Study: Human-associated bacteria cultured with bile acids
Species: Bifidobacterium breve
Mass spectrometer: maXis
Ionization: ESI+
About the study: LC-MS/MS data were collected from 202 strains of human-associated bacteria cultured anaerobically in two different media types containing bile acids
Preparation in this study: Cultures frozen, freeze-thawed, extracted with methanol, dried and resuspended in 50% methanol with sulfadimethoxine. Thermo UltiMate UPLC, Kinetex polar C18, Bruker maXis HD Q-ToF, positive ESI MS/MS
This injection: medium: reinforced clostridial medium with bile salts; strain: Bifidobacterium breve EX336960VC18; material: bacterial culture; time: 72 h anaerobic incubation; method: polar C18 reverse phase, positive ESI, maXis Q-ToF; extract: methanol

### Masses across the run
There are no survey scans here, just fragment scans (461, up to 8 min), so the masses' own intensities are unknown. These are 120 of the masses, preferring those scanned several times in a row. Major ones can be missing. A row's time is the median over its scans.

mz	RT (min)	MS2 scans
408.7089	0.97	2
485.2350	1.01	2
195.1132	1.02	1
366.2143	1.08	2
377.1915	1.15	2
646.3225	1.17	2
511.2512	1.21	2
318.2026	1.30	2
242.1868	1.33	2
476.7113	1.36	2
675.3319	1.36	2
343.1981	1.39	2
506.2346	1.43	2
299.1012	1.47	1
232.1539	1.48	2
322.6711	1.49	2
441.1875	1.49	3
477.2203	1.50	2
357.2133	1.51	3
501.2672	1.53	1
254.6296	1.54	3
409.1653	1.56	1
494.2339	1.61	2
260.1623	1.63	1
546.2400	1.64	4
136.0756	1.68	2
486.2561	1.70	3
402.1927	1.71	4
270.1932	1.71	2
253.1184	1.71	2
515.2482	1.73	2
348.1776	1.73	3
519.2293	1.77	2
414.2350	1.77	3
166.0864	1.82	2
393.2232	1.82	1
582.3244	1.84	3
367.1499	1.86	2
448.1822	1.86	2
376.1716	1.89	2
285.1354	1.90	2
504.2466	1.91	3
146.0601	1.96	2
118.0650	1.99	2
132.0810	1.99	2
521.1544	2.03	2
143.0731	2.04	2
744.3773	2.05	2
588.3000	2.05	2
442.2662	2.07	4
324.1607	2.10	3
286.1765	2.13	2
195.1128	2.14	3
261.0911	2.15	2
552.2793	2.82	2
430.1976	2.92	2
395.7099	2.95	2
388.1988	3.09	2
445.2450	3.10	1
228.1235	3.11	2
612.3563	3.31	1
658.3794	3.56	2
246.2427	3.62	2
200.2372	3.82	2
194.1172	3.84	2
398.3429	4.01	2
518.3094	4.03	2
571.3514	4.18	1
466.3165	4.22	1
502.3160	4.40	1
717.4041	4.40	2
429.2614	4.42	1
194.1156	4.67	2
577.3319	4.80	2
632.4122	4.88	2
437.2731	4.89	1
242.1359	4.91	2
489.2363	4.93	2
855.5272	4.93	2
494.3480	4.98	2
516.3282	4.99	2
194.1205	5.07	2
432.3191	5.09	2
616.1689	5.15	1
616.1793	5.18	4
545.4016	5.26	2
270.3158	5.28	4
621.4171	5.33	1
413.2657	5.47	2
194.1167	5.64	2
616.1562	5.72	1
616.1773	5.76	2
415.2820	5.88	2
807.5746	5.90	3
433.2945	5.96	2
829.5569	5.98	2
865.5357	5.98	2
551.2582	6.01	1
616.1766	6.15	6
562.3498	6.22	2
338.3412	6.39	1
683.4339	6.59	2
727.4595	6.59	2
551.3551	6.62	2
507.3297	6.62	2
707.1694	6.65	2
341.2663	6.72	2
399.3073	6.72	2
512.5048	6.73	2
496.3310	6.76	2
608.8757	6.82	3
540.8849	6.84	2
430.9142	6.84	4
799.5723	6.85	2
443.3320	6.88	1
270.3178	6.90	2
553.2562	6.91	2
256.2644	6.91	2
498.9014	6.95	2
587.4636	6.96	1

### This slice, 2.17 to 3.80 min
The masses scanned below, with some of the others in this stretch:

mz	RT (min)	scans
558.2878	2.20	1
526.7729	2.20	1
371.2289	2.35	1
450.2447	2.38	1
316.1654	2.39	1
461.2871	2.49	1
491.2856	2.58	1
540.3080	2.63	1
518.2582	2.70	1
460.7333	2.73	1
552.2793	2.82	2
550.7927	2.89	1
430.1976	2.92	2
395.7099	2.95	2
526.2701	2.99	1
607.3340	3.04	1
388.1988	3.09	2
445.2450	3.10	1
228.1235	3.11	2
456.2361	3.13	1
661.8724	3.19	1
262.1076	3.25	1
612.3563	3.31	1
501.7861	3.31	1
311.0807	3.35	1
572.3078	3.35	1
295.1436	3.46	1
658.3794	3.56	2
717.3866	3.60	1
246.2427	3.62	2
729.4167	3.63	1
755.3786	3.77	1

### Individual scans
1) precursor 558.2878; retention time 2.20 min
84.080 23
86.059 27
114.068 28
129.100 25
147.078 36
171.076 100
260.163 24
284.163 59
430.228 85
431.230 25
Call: Ion C23H40N7O9+, likely [M+H]+ of C23H39N7O9; structure open. Class: Carboxylic acids and derivatives. A better scan would help confirm this.
Assigned peaks: 84.080 = C5H10N+; 86.059 = C4H8NO+; 171.076 = C7H11N2O3+

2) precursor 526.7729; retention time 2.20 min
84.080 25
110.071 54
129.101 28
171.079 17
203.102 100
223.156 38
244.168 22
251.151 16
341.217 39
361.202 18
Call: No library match. Formula: undetermined. Low-mass fragments fit 110.071 C5H8N3+, 84.080 C5H10N+. Possible markers: 110.071 (histidine immonium), 84.080 (lysine or pipecolate immonium).

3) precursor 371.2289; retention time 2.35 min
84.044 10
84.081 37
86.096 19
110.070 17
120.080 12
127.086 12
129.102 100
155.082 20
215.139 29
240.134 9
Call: Tentative composition C17H31N4O5+.
Assigned peaks: 84.044 = C4H6NO+; 84.081 = C5H10N+; 86.096 = C5H12N+; 120.080 = C8H10N+; 127.086 = C6H11N2O+; 129.102 = C6H13N2O+; 155.082 = C7H11N2O2+; 215.139 = C10H19N2O3+; 240.134 = C11H18N3O3+

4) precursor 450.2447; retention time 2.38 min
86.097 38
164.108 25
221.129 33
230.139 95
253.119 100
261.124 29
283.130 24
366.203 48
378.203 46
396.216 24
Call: Reads as magnesium adduct ion (MgC18H39N4O5Cl+). A better scan would help confirm this.

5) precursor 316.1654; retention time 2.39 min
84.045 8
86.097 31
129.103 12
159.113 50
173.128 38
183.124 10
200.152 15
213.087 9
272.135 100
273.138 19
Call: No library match. Formula: undetermined. Low-mass fragments fit 86.097 C5H12N+, 84.045 C4H6NO+. Possible markers: 86.097 (leucine or isoleucine immonium).

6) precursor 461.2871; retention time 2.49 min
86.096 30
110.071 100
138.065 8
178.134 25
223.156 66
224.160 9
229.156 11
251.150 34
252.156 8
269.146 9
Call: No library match. Formula: undetermined. Low-mass fragments fit 138.065 C6H8N3O+, 86.096 C5H12N+. Possible markers: 86.096 (leucine or isoleucine immonium).

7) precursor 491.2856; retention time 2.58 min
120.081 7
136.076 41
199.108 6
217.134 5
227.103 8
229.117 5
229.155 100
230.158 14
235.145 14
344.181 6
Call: Ion C25H39N4O6+, likely [M+H]+ of C25H38N4O6; structure open. Class: Carboxylic acids and derivatives.
Assigned peaks: 120.081 = C8H10N+; 136.076 = C8H10NO+; 199.108 = C9H15N2O3+; 217.134 = C13H17N2O+; 227.103 = C10H15N2O4+; 229.117 = C10H17N2O4+; 229.155 = C11H21N2O3+; 235.145 = C13H19N2O2+; 344.181 = C15H26N3O6+
Chance of each structure for C25H38N4O6 [M+H]+: tyrosyl-l-valyl-l-prolyl-l-leucine, CC(C)CC(NC(=O)C1CCCN1C(=O)C(NC(=O)C(N)Cc1ccc(O)cc1)C(C)C)C(=O)O: 0.46; CCC(C)C(NC(=O)C1CCCN1C(=O)C(NC(=O)C(N)Cc1ccc(O)cc1)C(C)C)C(=O)O (in silico): 0.09; other: 0.45

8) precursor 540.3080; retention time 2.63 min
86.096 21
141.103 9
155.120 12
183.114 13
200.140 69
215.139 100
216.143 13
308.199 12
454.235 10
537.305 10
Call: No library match. Formula: undetermined. Low-mass fragments fit 141.103 C7H13N2O+, 86.096 C5H12N+. Possible markers: 86.096 (leucine or isoleucine immonium).

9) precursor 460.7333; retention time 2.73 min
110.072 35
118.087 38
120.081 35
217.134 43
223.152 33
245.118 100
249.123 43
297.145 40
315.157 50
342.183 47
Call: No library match. Formula: undetermined. Low-mass fragments fit 120.081 C8H10N+, 118.087 C5H12NO2+. Possible markers: 120.081 (phenylalanine immonium).

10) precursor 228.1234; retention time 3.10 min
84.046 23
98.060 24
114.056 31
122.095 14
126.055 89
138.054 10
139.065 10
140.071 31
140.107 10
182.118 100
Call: Ion C11H18NO4+, likely [M+H]+ of C11H17NO4; structure open. Class: Carboxylic acids and derivatives.
Assigned peaks: 98.060 = C5H8NO+; 114.056 = C5H8NO2+; 122.095 = C8H12N+; 126.055 = C6H8NO2+; 138.054 = C7H8NO2+ (C4H10O2 lost); 140.071 = C7H10NO2+ (C4H8O2 lost); 140.107 = C8H14NO+ (C3H4O3 lost); 182.118 = C10H16NO2+ (CH2O2 lost)

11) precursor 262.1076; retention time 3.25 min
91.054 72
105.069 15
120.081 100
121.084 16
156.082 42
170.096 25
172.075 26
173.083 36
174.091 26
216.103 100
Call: Ion C14H16NO4+, likely [M+H]+ of C14H15NO4; structure open.
Assigned peaks: 91.054 = C7H7+; 105.069 = C8H9+; 120.081 = C8H10N+; 170.096 = C12H12N+ (C2H4O4 lost); 172.075 = C11H10NO+ (C3H6O3 lost); 173.083 = C11H11NO+•; 174.091 = C11H12NO+ (C3H4O3 lost); 216.103 = C13H14NO2+ (CH2O2 lost)

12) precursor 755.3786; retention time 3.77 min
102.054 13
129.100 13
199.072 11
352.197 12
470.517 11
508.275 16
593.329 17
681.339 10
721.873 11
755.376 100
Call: Formula only (level 4): C39H47FN10O5, [M+H]+.
Assigned peaks: 102.054 = C4H8NO2+; 755.376 = C39H48FN10O5+ (precursor)

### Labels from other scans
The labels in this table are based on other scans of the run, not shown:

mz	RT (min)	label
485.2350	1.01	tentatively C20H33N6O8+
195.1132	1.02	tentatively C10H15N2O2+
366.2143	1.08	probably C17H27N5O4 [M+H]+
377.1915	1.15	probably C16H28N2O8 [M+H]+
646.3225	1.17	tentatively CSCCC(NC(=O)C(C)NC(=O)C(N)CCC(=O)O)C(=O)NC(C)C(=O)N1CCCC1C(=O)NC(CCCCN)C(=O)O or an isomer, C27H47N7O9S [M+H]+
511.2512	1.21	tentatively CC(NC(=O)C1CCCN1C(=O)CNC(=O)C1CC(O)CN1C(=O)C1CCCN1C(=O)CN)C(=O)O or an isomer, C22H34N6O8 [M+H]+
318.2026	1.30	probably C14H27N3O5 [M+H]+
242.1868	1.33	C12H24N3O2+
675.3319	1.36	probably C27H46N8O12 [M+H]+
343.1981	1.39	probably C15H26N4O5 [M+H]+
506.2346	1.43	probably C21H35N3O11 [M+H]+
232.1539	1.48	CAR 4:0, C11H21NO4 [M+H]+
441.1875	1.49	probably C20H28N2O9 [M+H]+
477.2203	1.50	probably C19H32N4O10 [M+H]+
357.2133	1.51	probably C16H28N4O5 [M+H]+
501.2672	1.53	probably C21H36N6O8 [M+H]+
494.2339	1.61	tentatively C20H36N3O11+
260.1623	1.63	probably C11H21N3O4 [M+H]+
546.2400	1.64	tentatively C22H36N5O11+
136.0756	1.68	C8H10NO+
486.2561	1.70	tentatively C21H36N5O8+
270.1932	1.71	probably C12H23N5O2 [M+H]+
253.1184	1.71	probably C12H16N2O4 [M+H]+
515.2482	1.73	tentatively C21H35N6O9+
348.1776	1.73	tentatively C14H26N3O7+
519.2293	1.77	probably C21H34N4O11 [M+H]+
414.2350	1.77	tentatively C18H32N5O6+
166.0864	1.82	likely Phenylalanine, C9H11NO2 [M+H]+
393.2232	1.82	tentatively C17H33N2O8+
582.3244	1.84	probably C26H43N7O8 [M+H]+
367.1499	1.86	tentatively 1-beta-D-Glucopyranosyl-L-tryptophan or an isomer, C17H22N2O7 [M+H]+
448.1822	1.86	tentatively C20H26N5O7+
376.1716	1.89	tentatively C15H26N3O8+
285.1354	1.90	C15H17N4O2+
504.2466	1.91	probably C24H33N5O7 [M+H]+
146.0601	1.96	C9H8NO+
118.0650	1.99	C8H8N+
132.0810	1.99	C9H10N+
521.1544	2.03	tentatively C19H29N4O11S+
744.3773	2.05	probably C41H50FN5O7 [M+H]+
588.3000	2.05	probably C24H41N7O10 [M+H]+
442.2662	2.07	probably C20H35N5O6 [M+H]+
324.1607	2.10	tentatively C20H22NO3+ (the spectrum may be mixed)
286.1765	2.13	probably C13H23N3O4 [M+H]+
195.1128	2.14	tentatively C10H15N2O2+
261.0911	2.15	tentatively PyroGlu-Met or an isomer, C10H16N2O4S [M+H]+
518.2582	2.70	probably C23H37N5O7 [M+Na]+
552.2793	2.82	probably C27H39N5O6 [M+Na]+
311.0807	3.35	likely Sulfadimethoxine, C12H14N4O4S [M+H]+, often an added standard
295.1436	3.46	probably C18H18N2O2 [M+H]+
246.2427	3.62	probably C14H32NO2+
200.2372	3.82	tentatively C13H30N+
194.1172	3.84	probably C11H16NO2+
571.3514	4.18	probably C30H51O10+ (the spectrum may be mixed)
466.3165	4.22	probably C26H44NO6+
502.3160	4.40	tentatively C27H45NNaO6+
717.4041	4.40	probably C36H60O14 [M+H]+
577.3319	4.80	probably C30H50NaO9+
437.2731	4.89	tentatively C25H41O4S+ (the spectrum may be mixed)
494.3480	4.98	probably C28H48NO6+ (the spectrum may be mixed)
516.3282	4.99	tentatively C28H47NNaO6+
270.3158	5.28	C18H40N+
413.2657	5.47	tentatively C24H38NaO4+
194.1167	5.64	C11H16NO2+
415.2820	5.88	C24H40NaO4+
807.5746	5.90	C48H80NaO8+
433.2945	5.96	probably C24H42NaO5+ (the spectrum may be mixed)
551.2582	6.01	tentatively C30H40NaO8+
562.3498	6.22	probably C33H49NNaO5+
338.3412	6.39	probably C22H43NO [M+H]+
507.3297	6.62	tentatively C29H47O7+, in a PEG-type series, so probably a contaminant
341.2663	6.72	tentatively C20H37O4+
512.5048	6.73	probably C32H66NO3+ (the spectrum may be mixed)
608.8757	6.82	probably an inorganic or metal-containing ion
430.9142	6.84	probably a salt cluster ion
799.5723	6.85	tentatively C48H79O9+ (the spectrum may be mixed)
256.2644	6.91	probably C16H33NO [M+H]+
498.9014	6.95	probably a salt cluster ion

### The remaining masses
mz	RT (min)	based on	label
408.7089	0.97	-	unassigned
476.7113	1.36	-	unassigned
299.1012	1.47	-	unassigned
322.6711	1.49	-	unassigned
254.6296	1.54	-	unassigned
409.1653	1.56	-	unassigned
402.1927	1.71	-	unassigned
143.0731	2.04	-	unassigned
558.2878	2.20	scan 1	probably C23H39N7O9 [M+H]+
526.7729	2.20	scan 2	unassigned
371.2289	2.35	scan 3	tentatively C17H31N4O5+
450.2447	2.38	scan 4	probably a magnesium adduct ion
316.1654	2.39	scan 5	unassigned
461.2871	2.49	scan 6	unassigned
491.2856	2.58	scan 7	probably C25H38N4O6 [M+H]+
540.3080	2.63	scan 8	unassigned
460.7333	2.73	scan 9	unassigned
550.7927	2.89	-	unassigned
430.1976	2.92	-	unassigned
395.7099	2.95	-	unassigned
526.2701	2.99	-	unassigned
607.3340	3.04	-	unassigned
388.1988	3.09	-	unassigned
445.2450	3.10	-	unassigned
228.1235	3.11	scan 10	probably C11H17NO4 [M+H]+
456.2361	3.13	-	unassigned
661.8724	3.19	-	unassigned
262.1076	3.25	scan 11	probably C14H15NO4 [M+H]+
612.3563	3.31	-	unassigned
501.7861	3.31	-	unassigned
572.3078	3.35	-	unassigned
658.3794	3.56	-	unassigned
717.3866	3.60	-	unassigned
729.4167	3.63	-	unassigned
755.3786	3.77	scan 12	probably C39H47FN10O5 [M+H]+
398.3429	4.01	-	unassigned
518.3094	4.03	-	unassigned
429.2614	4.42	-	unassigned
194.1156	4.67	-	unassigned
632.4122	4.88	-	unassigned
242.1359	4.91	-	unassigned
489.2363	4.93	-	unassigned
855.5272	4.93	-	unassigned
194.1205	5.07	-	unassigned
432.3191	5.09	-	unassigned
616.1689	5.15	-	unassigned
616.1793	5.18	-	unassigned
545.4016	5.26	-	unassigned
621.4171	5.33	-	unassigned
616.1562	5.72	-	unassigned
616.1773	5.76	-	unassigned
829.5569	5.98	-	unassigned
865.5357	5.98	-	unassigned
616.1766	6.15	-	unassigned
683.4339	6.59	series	likely an ethoxylated polymer, one of a series 44.026 Da apart in neutral mass
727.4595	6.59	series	likely an ethoxylated polymer, one of a series 44.026 Da apart in neutral mass
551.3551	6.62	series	likely an ethoxylated polymer, one of a series 44.026 Da apart in neutral mass
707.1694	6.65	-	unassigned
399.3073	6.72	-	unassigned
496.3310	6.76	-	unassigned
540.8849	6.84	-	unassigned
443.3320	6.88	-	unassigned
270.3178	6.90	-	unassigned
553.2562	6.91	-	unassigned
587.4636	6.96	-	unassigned